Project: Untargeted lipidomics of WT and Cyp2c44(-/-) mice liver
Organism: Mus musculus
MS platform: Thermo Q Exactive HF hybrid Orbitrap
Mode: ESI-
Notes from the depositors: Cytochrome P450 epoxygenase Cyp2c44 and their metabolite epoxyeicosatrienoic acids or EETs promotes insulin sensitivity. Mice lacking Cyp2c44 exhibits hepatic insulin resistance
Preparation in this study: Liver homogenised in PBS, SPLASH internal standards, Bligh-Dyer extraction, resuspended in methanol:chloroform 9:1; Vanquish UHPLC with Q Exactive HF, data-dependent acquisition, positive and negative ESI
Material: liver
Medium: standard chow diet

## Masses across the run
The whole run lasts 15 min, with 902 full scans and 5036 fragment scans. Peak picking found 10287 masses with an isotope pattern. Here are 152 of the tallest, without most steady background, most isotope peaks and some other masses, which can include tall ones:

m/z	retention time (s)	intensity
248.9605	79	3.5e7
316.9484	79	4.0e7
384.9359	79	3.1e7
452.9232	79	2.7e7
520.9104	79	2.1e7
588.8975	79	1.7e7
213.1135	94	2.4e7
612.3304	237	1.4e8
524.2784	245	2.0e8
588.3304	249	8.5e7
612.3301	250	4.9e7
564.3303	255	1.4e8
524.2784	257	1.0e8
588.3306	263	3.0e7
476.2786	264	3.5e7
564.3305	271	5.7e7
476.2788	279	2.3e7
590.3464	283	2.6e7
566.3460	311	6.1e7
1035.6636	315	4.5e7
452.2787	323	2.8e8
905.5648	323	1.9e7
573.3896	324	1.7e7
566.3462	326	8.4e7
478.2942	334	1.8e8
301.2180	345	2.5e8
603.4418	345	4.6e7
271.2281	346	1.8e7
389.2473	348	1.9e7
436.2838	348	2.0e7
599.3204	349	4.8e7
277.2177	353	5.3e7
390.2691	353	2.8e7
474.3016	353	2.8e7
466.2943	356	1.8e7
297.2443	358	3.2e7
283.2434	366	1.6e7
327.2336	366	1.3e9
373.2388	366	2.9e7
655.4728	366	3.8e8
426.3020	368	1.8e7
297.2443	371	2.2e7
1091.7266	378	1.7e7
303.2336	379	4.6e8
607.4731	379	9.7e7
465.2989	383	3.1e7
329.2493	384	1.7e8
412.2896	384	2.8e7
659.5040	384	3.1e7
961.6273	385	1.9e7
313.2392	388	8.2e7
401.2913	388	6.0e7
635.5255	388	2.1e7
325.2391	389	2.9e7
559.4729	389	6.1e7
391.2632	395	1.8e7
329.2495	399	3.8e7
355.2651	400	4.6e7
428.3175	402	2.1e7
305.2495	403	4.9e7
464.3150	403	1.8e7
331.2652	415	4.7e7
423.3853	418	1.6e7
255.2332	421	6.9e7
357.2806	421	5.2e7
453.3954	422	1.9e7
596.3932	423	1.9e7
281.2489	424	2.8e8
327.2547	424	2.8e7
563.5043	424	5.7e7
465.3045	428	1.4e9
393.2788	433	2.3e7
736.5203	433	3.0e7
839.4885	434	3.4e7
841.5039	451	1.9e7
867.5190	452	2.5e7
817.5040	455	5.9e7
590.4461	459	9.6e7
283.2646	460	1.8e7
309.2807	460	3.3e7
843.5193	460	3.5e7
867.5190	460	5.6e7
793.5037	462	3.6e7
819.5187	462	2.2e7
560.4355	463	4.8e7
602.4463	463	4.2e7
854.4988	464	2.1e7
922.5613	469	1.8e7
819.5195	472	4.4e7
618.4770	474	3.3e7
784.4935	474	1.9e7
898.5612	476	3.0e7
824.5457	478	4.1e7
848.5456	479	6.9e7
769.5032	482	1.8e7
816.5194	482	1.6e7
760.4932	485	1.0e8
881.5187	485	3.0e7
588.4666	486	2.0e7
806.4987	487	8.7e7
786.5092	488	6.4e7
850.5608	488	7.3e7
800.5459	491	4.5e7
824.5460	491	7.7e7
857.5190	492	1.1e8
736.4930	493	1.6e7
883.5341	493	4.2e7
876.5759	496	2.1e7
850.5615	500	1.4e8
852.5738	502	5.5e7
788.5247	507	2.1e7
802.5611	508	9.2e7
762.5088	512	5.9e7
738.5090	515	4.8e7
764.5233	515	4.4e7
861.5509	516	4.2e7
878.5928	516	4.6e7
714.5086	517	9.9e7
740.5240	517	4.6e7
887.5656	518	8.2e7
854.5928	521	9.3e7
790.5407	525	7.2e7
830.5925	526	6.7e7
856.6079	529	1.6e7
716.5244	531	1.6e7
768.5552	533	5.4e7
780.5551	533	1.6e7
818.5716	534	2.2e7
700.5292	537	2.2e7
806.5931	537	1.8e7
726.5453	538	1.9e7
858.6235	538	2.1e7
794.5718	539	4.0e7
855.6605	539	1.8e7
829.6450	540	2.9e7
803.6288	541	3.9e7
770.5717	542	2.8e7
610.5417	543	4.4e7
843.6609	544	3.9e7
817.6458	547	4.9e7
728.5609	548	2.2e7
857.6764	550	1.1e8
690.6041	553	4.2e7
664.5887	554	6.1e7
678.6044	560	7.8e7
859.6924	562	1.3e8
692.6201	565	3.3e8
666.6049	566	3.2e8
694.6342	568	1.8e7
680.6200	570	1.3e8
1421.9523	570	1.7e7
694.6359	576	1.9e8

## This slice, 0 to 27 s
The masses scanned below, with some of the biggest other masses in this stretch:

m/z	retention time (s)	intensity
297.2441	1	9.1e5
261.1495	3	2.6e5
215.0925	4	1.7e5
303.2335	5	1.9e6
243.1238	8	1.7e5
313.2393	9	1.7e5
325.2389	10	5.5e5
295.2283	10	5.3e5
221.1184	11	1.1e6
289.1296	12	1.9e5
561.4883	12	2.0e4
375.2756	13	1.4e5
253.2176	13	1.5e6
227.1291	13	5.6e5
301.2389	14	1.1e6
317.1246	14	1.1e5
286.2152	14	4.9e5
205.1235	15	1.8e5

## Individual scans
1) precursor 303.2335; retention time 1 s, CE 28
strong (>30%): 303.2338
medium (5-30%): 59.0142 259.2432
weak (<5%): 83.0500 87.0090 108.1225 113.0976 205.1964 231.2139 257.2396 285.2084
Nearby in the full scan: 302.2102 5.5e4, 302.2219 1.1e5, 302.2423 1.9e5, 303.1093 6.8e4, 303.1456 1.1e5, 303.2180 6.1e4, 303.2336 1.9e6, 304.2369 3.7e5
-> Ion C20H31O2-, likely [M-H]- of C20H32O2; structure open. Estimated probability 0.94. Likely class: Fatty Acyls.
Annotated peaks: 59.0142 = C2H3O2-; 83.0500 = C5H7O-; 113.0976 = C7H13O-; 205.1964 = C15H25- (C5H6O2 lost); 259.2432 = C19H31- (CO2 lost); 303.2338 = C20H31O2- precursor

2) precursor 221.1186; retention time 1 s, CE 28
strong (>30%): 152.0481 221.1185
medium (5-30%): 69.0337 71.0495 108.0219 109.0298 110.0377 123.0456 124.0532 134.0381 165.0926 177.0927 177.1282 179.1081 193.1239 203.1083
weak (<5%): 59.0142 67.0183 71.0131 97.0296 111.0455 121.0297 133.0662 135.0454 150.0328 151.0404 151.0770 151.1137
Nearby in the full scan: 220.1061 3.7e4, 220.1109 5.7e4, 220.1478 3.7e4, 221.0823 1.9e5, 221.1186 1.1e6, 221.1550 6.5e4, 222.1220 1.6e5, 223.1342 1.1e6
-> The ion is C13H17O3-. Estimated probability 1.00.
Annotated peaks: 69.0337 = C4H5O-; 71.0495 = C4H7O-; 108.0219 = C6H4O2-•; 109.0298 = C6H5O2-; 110.0377 = C6H6O2-•; 111.0455 = C6H7O2-; 121.0297 = C7H5O2-; 123.0456 = C7H7O2- (C6H10O lost); 133.0662 = C9H9O- (C4H8O2 lost); 152.0481 = C8H8O3-•; 165.0926 = C10H13O2- (C3H4O lost); 177.0927 = C11H13O2- (C2H4O lost); 177.1282 = C12H17O- (CO2 lost); 179.1081 = C11H15O2- (C2H2O lost); 193.1239 = C12H17O2- (CO lost); 203.1083 = C13H15O2- (H2O lost); 221.1185 = C13H17O3- precursor

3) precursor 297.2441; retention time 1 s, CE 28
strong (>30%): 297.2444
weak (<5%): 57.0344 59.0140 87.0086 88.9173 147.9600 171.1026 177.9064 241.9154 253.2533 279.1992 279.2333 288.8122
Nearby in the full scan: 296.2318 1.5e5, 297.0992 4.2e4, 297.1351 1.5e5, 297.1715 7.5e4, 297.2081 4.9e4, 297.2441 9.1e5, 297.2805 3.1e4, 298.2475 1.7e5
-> The ion is C18H33O3-. Estimated probability 1.00. Likely class: Fatty Acyls.
Annotated peaks: 57.0344 = C3H5O-; 59.0140 = C2H3O2-; 87.0086 = C3H3O3-; 171.1026 = C9H15O3-; 253.2533 = C17H33O- (CO2 lost); 279.2333 = C18H31O2- (H2O lost); 297.2444 = C18H33O3- precursor

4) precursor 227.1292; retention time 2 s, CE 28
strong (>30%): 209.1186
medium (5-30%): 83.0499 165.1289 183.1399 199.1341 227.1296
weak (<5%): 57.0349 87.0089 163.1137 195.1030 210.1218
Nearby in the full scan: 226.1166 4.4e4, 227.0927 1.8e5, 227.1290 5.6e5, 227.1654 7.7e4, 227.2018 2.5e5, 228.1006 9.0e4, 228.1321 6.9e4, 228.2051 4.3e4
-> The ion is C12H19O4-. Estimated probability 1.00.
Annotated peaks: 83.0499 = C5H7O-; 87.0089 = C3H3O3-; 163.1137 = C11H15O- (CH2O2 + H2O lost); 165.1289 = C11H17O- (CH2O3 lost); 183.1399 = C11H19O2- (CO2 lost); 195.1030 = C11H15O3- (CH4O lost); 199.1341 = C11H19O3- (CO lost); 209.1186 = C12H17O3- (H2O lost); 227.1296 = C12H19O4- precursor

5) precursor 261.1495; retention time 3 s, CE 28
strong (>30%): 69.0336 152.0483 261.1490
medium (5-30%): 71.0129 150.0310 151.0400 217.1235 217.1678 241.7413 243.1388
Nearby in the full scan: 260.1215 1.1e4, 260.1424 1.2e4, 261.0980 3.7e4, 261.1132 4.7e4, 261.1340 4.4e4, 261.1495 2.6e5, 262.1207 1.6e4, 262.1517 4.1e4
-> Neutral losses: H2O to 243.1388. Formula: undetermined. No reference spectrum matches.

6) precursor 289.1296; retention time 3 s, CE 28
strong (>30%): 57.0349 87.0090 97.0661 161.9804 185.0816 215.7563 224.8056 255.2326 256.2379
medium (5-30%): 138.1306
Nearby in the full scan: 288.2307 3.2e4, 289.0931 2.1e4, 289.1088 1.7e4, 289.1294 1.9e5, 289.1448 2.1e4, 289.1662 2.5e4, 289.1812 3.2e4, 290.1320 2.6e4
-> Best ion formula, uncertain: C13H21O7-.

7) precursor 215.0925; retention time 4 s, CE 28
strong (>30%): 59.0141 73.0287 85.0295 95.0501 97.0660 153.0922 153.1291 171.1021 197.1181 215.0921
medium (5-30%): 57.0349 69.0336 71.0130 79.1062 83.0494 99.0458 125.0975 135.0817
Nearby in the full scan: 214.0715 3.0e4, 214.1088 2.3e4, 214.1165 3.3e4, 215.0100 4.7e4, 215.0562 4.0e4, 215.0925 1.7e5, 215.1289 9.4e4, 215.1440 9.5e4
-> The ion is C10H15O5-. Estimated probability 0.99.
Annotated peaks: 57.0349 = C3H5O-; 59.0141 = C2H3O2-; 71.0130 = C3H3O2-; 73.0287 = C3H5O2-; 83.0494 = C5H7O-; 85.0295 = C4H5O2-; 95.0501 = C6H7O-; 97.0660 = C6H9O-; 99.0458 = C5H7O2-; 125.0975 = C8H13O- (C2H2O4 lost); 135.0817 = C9H11O- (CH4O4 lost); 153.0922 = C9H13O2- (CH2O3 lost); 171.1021 = C9H15O3- (CO2 lost); 215.0921 = C10H15O5- precursor

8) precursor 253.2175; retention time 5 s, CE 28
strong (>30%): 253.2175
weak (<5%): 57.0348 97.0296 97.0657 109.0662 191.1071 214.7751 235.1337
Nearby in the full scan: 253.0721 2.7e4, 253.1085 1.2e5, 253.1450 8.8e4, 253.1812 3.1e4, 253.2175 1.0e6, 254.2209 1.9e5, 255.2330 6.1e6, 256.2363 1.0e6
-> Best ion formula, uncertain: C16H29O2-. Estimated probability 0.74.
Annotated peaks: 57.0348 = C3H5O-; 97.0296 = C5H5O2-; 97.0657 = C6H9O-; 109.0662 = C7H9O-; 253.2175 = C16H29O2- precursor

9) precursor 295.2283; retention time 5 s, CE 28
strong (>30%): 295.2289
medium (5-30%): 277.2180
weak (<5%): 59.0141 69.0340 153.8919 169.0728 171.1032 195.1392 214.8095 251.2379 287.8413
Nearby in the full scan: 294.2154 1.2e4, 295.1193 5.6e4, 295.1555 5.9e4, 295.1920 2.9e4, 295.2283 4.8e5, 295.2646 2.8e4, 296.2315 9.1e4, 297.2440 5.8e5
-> The ion is C18H31O3-. Estimated probability 1.00. Likely class: Fatty Acyls.
Annotated peaks: 59.0141 = C2H3O2-; 69.0340 = C4H5O-; 171.1032 = C9H15O3-; 195.1392 = C12H19O2-; 251.2379 = C17H31O- (CO2 lost); 277.2180 = C18H29O2- (H2O lost); 295.2289 = C18H31O3- precursor

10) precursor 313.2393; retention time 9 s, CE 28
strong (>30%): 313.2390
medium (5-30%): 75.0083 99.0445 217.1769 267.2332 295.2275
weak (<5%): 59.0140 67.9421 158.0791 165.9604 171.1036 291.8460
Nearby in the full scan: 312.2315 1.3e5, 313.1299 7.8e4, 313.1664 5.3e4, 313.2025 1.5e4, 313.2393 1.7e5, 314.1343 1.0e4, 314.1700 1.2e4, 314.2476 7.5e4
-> The ion is C18H33O4-. Estimated probability 0.98.
Annotated peaks: 59.0140 = C2H3O2-; 75.0083 = C2H3O3-; 99.0445 = C5H7O2-; 171.1036 = C9H15O3-; 267.2332 = C17H31O2- (CH2O2 lost); 295.2275 = C18H31O3- (H2O lost); 313.2390 = C18H33O4- precursor

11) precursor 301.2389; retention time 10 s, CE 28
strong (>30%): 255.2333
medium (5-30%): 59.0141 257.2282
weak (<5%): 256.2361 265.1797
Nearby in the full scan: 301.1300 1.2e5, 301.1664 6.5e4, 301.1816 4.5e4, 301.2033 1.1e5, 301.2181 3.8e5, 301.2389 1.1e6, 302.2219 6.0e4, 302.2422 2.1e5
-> The ion is C17H33O4-. Estimated probability 1.00.
Annotated peaks: 59.0141 = C2H3O2-; 255.2333 = C16H31O2- (CH2O2 lost)

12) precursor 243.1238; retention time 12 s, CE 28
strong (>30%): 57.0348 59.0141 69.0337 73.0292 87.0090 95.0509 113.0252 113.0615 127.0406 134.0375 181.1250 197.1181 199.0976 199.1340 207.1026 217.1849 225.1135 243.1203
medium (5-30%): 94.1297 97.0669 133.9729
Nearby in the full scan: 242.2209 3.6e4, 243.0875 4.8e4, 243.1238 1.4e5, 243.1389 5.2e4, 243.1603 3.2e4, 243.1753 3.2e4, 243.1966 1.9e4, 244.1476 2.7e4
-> The ion is C12H19O5-. Estimated probability 0.99.
Annotated peaks: 57.0348 = C3H5O-; 59.0141 = C2H3O2-; 69.0337 = C4H5O-; 73.0292 = C3H5O2-; 87.0090 = C3H3O3-; 95.0509 = C6H7O-; 97.0669 = C6H9O-; 113.0252 = C5H5O3-; 113.0615 = C6H9O2-; 127.0406 = C6H7O3-; 197.1181 = C11H17O3- (CH2O2 lost); 199.0976 = C10H15O4- (C2H4O lost); 199.1340 = C11H19O3- (CO2 lost); 207.1026 = C12H15O3- (2 H2O lost); 225.1135 = C12H17O4- (H2O lost)

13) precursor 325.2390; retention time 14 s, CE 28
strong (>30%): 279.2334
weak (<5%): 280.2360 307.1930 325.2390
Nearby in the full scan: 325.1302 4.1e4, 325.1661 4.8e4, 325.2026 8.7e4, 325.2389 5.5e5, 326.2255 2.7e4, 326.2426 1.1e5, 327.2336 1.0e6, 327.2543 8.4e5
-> The ion is C19H33O4-. Estimated probability 1.00. Likely class: Fatty Acyls.
Annotated peaks: 279.2334 = C18H31O2- (CH2O2 lost); 325.2390 = C19H33O4- precursor

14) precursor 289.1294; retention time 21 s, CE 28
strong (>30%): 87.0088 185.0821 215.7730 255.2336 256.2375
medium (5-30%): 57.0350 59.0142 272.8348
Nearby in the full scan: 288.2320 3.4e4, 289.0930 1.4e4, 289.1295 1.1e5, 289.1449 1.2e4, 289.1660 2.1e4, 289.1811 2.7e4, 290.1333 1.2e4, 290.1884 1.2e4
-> The ion is C13H21O7-. Another ion of the same compound would help confirm this. Much of the strong signal is not assigned to this ion.

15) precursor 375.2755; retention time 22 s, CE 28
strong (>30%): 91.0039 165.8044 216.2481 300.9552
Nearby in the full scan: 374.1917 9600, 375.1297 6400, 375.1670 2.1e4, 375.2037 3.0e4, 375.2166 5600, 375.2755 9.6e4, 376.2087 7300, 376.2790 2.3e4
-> Best ion formula, uncertain: C20H39O6-. Much of the strong signal is not assigned to this ion.

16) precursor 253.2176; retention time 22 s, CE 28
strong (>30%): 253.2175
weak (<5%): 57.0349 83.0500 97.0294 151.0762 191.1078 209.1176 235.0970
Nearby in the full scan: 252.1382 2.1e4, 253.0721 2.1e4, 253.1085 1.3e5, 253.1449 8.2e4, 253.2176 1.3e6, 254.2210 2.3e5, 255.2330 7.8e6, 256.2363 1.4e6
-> The ion is C16H29O2-.

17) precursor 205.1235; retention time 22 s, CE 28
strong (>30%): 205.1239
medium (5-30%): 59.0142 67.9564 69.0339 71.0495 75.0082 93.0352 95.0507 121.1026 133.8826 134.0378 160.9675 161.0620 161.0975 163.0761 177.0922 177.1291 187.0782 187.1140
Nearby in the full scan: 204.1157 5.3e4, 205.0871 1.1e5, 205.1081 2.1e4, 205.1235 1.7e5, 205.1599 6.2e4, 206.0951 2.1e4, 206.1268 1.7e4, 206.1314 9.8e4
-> Ion C13H17O2-, likely [M-H]- of C13H18O2; structure open. Estimated probability 0.92.
Annotated peaks: 59.0142 = C2H3O2-; 69.0339 = C4H5O-; 71.0495 = C4H7O-; 93.0352 = C6H5O-; 95.0507 = C6H7O-; 121.1026 = C9H13- (C4H4O2 lost); 134.0378 = C8H6O2-•; 161.0620 = C10H9O2- (C3H8 lost); 161.0975 = C11H13O- (C2H4O lost); 163.0761 = C10H11O2- (C3H6 lost); 177.0922 = C11H13O2- (C2H4 lost); 177.1291 = C12H17O- (CO lost); 187.1140 = C13H15O- (H2O lost); 205.1239 = C13H17O2- precursor

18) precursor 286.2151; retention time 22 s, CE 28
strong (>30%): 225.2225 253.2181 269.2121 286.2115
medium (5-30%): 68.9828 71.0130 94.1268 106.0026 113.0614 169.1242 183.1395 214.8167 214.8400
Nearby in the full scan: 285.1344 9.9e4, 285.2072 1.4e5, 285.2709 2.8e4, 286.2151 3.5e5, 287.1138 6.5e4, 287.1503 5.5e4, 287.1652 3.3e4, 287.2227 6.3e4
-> Probably not a sample metabolite as such: magnesium adduct ion, MgC18H30O-. Estimated probability 0.59.

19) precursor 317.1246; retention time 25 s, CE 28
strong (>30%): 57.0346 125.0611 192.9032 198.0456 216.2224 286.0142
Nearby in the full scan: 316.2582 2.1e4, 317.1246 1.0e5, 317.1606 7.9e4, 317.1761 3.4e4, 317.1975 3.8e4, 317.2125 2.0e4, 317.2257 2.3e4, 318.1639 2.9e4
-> Best ion formula, uncertain: C14H21O8-. A better scan would help confirm this. Much of the strong signal is not assigned to this ion. The spectrum may be mixed.

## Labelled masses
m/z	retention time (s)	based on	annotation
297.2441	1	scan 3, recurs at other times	C18H33O3- (perhaps background, or a peak's tail)
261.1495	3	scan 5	not assigned
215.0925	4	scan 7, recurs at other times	C10H15O5- (perhaps background, or a peak's tail)
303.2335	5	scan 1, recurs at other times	probably C20H32O2 [M-H]- (perhaps background, or a peak's tail)
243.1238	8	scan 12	C12H19O5-
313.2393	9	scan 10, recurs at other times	C18H33O4- (perhaps background, or a peak's tail)
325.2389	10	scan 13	C19H33O4-
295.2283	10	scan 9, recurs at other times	C18H31O3- (perhaps background, or a peak's tail)
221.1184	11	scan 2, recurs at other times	C13H17O3- (perhaps background, or a peak's tail)
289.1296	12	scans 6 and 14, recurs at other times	tentatively C13H21O7- (perhaps background, or a peak's tail)
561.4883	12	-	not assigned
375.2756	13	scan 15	tentatively C20H39O6- (the spectrum may be mixed)
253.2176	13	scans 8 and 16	tentatively C16H29O2-
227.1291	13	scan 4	C12H19O4-
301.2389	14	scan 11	C17H33O4-
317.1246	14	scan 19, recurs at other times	tentatively C14H21O8- (the spectrum may be mixed) (perhaps background, or a peak's tail)
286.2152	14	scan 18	probably a magnesium adduct ion
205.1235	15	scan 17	probably C13H18O2 [M-H]-